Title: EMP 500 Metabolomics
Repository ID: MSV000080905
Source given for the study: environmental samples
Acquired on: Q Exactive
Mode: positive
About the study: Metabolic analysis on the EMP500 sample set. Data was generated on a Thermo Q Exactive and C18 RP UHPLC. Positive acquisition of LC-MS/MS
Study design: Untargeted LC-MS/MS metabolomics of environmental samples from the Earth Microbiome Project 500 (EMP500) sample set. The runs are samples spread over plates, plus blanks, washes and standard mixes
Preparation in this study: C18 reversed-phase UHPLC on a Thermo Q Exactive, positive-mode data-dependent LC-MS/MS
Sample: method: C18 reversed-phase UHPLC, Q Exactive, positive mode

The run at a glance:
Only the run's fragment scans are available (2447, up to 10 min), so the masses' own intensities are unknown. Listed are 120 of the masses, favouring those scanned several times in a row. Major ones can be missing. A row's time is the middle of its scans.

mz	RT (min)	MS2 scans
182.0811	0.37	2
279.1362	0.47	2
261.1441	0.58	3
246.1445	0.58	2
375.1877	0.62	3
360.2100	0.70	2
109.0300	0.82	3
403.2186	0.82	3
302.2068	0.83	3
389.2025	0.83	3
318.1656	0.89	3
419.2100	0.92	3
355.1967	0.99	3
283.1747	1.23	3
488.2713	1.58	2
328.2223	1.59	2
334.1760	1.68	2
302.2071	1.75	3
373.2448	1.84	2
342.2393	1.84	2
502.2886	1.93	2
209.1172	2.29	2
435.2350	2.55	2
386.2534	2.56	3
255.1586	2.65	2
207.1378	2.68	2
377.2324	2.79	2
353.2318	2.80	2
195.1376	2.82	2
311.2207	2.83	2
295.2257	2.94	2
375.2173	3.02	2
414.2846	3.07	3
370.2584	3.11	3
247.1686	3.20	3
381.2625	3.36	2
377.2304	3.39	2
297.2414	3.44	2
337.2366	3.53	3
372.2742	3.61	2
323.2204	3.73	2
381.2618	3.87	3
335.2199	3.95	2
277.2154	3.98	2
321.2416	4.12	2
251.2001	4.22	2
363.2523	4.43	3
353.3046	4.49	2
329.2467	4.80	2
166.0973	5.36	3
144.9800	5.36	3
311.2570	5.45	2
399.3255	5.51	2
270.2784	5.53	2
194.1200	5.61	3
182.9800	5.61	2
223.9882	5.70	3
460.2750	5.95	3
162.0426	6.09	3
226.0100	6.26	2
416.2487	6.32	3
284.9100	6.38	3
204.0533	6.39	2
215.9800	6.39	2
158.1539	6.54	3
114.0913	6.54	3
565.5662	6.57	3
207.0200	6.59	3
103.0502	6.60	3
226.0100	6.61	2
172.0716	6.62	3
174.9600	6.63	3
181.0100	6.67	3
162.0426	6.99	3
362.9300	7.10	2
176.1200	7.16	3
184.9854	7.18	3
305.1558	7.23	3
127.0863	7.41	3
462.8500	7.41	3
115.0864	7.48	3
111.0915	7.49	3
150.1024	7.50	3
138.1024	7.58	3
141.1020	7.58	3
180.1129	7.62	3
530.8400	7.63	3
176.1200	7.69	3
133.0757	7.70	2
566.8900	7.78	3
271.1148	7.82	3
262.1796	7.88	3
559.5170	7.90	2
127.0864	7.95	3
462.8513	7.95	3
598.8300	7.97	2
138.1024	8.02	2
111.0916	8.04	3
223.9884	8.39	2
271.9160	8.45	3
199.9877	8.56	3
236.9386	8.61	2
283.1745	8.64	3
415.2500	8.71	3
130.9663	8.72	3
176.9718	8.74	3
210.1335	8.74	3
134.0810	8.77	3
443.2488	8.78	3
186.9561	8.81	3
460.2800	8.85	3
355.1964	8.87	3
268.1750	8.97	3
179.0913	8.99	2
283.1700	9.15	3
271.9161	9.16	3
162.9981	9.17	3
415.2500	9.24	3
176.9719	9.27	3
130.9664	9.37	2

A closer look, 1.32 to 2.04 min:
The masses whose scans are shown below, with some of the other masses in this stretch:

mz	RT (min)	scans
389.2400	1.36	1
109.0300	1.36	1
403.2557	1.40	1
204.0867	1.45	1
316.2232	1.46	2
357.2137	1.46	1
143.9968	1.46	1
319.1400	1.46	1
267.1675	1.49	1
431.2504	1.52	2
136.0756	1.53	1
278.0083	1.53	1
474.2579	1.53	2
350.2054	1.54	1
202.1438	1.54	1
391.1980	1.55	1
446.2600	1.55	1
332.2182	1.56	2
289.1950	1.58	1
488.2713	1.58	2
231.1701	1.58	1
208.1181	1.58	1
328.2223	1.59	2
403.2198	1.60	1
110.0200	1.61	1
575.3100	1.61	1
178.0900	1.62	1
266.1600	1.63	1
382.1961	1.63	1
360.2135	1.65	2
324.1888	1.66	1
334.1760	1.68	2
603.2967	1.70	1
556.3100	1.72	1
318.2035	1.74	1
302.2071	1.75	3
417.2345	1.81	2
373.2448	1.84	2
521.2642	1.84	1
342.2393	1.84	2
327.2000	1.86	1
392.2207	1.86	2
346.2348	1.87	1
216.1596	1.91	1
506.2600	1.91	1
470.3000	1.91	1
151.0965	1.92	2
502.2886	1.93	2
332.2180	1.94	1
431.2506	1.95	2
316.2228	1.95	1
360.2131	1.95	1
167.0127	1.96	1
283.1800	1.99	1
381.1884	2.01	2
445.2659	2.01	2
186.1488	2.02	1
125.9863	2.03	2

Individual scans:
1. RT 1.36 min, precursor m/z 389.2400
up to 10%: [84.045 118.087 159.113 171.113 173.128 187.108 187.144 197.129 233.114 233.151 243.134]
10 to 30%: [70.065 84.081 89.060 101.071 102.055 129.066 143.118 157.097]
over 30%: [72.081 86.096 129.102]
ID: Fragments: 129.102 C6H13N2O+, 102.055 C4H8NO2+, 86.096 C5H12N+, 72.081 C4H10N+. C17H33N4O6+; most likely C17H32N4O6 as [M+H]+. No structure assigned. Class: Polypeptides.

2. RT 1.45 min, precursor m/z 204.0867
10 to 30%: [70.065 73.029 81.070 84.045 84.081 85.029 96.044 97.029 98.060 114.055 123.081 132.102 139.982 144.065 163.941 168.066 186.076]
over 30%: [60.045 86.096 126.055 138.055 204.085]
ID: Fragments: 138.055 C7H8NO2+, 126.055 C6H8NO2+, 60.045 C2H6NO+. Ion formula C8H14NO5+; adduct and structure open.
Candidates, with the chance of each:
CC1=NC2C(O1)OC(CO)C(O)C2O as [M+H]+ (8%)
N-acetylglucosamine, CC(=O)NC1C(O)OC(CO)C(O)C1O as [M+H-H2O]+ (6%)
N-Acetyl-glucopyranosylamine, CC(=O)NC1OC(CO)C(O)C(O)C1O as [M+H-H2O]+ (4%)
none of these (82%)

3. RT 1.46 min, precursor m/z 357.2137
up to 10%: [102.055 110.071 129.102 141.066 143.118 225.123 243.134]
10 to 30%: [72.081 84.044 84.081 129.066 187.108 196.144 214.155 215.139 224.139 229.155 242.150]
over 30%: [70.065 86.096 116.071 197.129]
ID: Assigned product ions: 215.139 C10H19N2O3+, 214.155 C10H20N3O2+, 197.129 C10H17N2O2+, 116.071 C5H10NO2+, 86.096 C5H12N+, 70.065 C4H8N+. C16H29N4O5+; most likely C16H28N4O5 as [M+H]+. No structure assigned. Class: Carboxylic acids and derivatives.
Candidates for C16H28N4O5 [M+H]+, with the chance of each:
Gln-Ile-Pro, CCC(C)C(NC(=O)C(N)CCC(N)=O)C(=O)N1CCCC1C(=O)O (15%)
Gln-Leu-Pro, CC(C)CC(NC(=O)C(N)CCC(N)=O)C(=O)N1CCCC1C(=O)O (8%)
none of these (77%)

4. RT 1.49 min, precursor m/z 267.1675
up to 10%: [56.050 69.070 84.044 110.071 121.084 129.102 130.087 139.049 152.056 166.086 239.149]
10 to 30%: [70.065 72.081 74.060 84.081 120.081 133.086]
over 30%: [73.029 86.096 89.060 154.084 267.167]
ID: C12H24N2NaO3+; most likely C12H24N2O3 as [M+Na]+. No structure assigned. Class: Carboxylic acids and derivatives. This scan alone may not settle the call.
Candidates for C12H24N2O3 [M+Na]+, with the chance of each:
Isoleucylisoleucine, CCC(C)C(N)C(=O)NC(C(=O)O)C(C)CC (4%)
H-Ile-Leu-OH, CCC(C)C(N)C(=O)NC(CC(C)C)C(=O)O (3%)
Leucylleucine, CC(C)CC(N)C(=O)NC(CC(C)C)C(=O)O (3%)
none of these (90%)

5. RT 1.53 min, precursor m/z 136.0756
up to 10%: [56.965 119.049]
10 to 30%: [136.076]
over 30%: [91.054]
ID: Assigned product ions: 119.049 C8H7O+, 91.054 C7H7+. Ion formula C8H10NO+; adduct and structure open. Class: Phenols. Possibly formed in the source.

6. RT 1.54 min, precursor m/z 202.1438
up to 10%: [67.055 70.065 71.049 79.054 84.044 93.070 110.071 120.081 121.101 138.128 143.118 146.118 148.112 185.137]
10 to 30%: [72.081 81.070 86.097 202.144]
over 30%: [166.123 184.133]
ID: C10H20NO3+; most likely C10H19NO3 as [M+H]+. No structure assigned.
Candidates for C10H19NO3 [M+H]+, with the chance of each:
10-amino-9-oxodecanoic acid, NCC(=O)CCCCCCCC(=O)O (10%)
none of these (90%)

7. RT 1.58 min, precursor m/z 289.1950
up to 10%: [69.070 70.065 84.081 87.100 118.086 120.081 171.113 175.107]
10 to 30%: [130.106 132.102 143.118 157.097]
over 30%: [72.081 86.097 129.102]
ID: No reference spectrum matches. No formula scored well. Small ions: 86.097 C5H12N+, 84.081 C5H10N+, 72.081 C4H10N+, 70.065 C4H8N+, 69.070 C5H9+. Commonly read as 86.097 (leucine or isoleucine immonium), though other structures fit.

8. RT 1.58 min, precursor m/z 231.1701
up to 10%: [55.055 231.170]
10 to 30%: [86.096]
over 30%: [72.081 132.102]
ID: C11H23N2O3+; most likely C11H22N2O3 as [M+H]+. No structure assigned. Class: Carboxylic acids and derivatives.
Candidates for C11H22N2O3 [M+H]+, with the chance of each:
Valylleucine, CC(C)CC(NC(=O)C(N)C(C)C)C(=O)O (8%)
ValylIsoleucine, CCC(C)C(NC(=O)C(N)C(C)C)C(=O)O (5%)
none of these (87%)

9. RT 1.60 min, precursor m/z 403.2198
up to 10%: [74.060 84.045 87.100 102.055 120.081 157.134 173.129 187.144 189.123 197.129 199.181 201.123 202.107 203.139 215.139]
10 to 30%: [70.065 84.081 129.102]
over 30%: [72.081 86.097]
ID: Peaks explained: 187.144 C9H19N2O2+, 129.102 C6H13N2O+, 86.097 C5H12N+, 84.081 C5H10N+, 72.081 C4H10N+, 70.065 C4H8N+. C17H31N4O7+; most likely C17H30N4O7 as [M+H]+. No structure assigned.

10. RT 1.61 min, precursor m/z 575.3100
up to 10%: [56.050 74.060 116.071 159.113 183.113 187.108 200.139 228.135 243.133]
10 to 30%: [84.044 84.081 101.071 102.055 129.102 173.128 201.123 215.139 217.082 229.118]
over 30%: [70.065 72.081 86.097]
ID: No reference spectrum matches. No formula scored well. Small ions: 102.055 C4H8NO2+, 86.097 C5H12N+, 84.044 C4H6NO+, 72.081 C4H10N+, 70.065 C4H8N+. Commonly read as 86.097 (leucine or isoleucine immonium), 84.044 (glutamate or glutamine fragment), 70.065 (proline immonium), though other structures fit.

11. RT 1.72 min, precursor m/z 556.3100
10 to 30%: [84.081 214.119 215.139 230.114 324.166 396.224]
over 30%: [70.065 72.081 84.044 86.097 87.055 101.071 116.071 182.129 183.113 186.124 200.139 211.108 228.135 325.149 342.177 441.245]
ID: C24H42N7O8+; most likely C24H41N7O8 as [M+H]+. No structure assigned. Class: Polypeptides. This scan alone may not settle the call.

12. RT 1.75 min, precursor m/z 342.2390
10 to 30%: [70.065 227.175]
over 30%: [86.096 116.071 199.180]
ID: Peaks explained: 227.175 C12H23N2O2+, 199.180 C11H23N2O+, 116.071 C5H10NO2+, 86.096 C5H12N+. Tentatively Ile-Ile-Pro, CCC(C)C(N)C(=O)NC(C(=O)N1CCCC1C(=O)O)C(C)CC or a related isomer (C17H31N3O4, [M+H]+). Class: Carboxylic acids and derivatives.
Candidates for C17H31N3O4 [M+H]+, with the chance of each:
Ile-Ile-Pro, CCC(C)C(N)C(=O)NC(C(=O)N1CCCC1C(=O)O)C(C)CC (25%)
Ile-Leu-Pro, CCC(C)C(N)C(=O)NC(CC(C)C)C(=O)N1CCCC1C(=O)O (8%)
Leu-Ile-Pro, CCC(C)C(NC(=O)C(N)CC(C)C)C(=O)N1CCCC1C(=O)O (5%)
Leu-Leu-Pro, CC(C)CC(N)C(=O)NC(CC(C)C)C(=O)N1CCCC1C(=O)O (5%)
none of these (57%)

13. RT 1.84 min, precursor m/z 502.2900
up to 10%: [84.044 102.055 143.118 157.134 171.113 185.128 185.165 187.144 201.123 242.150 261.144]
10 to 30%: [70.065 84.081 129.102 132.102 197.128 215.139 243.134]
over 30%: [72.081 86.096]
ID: Assigned ions: 86.096 C5H12N+, 72.081 C4H10N+. Best ion formula, uncertain: C22H40N5O8+.

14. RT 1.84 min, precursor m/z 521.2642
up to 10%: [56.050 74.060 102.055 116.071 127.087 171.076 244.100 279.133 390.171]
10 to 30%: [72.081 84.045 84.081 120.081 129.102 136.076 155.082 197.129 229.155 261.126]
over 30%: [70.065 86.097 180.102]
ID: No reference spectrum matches. No formula scored well. Small ions: 136.076 C8H10NO+, 120.081 C8H10N+, 86.097 C5H12N+, 72.081 C4H10N+, 70.065 C4H8N+. Commonly read as 136.076 (tyrosine immonium), 120.081 (phenylalanine immonium), 86.097 (leucine or isoleucine immonium), though other structures fit.

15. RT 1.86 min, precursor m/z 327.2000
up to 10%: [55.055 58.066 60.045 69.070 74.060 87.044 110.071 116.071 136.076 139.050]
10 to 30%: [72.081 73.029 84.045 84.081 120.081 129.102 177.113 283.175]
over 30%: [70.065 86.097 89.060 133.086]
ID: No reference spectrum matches. No formula scored well. Small ions: 89.060 C4H9O2+, 86.097 C5H12N+, 84.081 C5H10N+, 72.081 C4H10N+, 70.065 C4H8N+. Commonly read as 89.060 (polyethylene glycol unit), 86.097 (leucine or isoleucine immonium), 84.081 (lysine or pipecolate immonium), though other structures fit.

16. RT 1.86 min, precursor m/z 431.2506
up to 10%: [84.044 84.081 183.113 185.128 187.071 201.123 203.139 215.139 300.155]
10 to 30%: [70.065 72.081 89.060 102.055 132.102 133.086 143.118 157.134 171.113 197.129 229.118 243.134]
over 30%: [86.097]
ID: C19H35N4O7+; most likely C19H34N4O7 as [M+H]+. No structure assigned. This scan alone may not settle the call.

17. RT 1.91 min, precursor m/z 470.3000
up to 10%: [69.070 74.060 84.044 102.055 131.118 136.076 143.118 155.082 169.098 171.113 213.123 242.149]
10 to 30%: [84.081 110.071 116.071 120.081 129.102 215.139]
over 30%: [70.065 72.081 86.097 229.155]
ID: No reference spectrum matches. Formula candidates: C27H40N3O4+ 0.12. Small ions: 116.071 C5H10NO2+, 86.097 C5H12N+, 84.081 C5H10N+, 72.081 C4H10N+, 70.065 C4H8N+. Commonly read as 86.097 (leucine or isoleucine immonium), 84.081 (lysine or pipecolate immonium), 70.065 (proline immonium), though other structures fit.

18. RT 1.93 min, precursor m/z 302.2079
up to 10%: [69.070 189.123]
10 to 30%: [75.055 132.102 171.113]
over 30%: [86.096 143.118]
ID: Assigned ions: 171.113 C8H15N2O2+, 143.118 C7H15N2O+, 132.102 C6H14NO2+, 86.096 C5H12N+. C14H28N3O4+; most likely C14H27N3O4 as [M+H]+. No structure assigned.
Candidates for C14H27N3O4 [M+H]+, with the chance of each:
Gly-Ile-Ile, CCC(C)C(NC(=O)C(NC(=O)CN)C(C)CC)C(=O)O (17%)
Gly-Leu-Ile, CCC(C)C(NC(=O)C(CC(C)C)NC(=O)CN)C(=O)O (5%)
Gly-Ile-Leu, CCC(C)C(NC(=O)CN)C(=O)NC(CC(C)C)C(=O)O (4%)
none of these (74%)

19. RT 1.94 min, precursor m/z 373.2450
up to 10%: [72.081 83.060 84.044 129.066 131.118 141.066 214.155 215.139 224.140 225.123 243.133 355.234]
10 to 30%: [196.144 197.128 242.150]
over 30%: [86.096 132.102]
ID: Assigned product ions: 132.102 C6H14NO2+, 86.096 C5H12N+. Tentatively Gln-Leu-Ile, CCC(C)C(NC(=O)C(CC(C)C)NC(=O)C(N)CCC(N)=O)C(=O)O or a related isomer (C17H32N4O5, [M+H]+).

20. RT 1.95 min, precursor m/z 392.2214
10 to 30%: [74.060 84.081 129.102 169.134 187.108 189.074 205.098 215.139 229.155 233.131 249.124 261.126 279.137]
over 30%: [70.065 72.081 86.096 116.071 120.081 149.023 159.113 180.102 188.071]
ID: C17H34N3O5S+; most likely C17H33N3O5S as [M+H]+. No structure assigned. This scan alone may not settle the call.

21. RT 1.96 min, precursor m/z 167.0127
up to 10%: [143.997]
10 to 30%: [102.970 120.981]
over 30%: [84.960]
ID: Likely inorganic or metal-containing ion.

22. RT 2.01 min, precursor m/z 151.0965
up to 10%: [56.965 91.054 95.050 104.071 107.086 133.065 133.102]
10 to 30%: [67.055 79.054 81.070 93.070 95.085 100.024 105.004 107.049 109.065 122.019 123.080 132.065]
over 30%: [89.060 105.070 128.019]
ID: Peaks explained: 89.060 C4H9O2+, 79.054 C6H7+. C6H15O4+; most likely C6H14O4 as [M+H]+. No structure assigned. Some main peaks are unassigned, so the spectrum may be mixed.

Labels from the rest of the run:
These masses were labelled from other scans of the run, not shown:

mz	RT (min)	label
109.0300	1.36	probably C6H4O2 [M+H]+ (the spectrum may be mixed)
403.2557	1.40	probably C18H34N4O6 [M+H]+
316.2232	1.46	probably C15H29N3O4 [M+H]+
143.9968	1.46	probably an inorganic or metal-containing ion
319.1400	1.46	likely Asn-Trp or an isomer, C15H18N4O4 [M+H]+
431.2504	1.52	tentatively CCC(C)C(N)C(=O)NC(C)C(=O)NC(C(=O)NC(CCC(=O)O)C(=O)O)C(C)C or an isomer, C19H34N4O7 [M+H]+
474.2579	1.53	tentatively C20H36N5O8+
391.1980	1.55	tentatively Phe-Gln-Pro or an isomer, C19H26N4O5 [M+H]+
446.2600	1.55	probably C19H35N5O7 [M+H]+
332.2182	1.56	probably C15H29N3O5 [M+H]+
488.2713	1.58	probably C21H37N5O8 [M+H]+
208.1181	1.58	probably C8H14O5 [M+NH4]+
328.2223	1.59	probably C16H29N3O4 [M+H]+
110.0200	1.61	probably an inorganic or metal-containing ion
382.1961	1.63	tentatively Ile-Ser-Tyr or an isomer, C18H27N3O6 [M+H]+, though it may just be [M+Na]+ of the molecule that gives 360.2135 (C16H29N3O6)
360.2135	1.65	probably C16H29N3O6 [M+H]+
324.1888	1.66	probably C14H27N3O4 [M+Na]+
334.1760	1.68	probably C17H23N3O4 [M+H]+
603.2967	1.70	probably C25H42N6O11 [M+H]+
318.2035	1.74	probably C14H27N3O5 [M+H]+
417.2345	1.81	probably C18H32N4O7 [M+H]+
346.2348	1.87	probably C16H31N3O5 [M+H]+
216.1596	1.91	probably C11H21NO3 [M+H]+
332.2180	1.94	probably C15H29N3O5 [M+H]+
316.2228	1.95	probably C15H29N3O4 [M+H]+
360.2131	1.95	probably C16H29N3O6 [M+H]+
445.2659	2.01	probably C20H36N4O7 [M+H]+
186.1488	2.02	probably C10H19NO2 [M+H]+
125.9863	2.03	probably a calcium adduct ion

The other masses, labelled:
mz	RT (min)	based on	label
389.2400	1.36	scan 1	probably C17H32N4O6 [M+H]+
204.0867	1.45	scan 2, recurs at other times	C8H14NO5+ (perhaps background, or a peak's tail)
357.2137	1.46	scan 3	probably C16H28N4O5 [M+H]+
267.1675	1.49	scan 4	probably C12H24N2O3 [M+Na]+
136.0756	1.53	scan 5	C8H10NO+
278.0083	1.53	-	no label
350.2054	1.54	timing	probably [M+Na]+ of the molecule that gives 328.2223 (C16H29N3O4)
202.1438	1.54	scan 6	probably C10H19NO3 [M+H]+
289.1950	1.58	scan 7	no label
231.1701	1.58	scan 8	probably C11H22N2O3 [M+H]+
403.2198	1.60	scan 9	probably C17H30N4O7 [M+H]+
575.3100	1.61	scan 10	no label
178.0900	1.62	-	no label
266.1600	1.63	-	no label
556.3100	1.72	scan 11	probably C24H41N7O8 [M+H]+
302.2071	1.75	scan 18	probably C14H27N3O4 [M+H]+
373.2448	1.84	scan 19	tentatively Gln-Leu-Ile or an isomer, C17H32N4O5 [M+H]+
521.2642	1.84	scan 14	no label
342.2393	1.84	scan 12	tentatively Ile-Ile-Pro or an isomer, C17H31N3O4 [M+H]+
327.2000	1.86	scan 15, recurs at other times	no label (perhaps background, or a peak's tail)
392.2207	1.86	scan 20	probably C17H33N3O5S [M+H]+
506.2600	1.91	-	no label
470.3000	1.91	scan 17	no label
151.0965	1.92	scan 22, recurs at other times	probably C6H14O4 [M+H]+ (the spectrum may be mixed) (perhaps background, or a peak's tail)
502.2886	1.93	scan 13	tentatively C22H40N5O8+
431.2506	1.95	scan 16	probably C19H34N4O7 [M+H]+
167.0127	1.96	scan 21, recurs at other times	probably an inorganic or metal-containing ion (perhaps background, or a peak's tail)
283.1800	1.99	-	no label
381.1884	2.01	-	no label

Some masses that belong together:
- At 1.59 min, 2 masses probably come from one molecule, C16H29N3O4: 328.2223 [M+H]+ and 350.2054 [M+Na]+.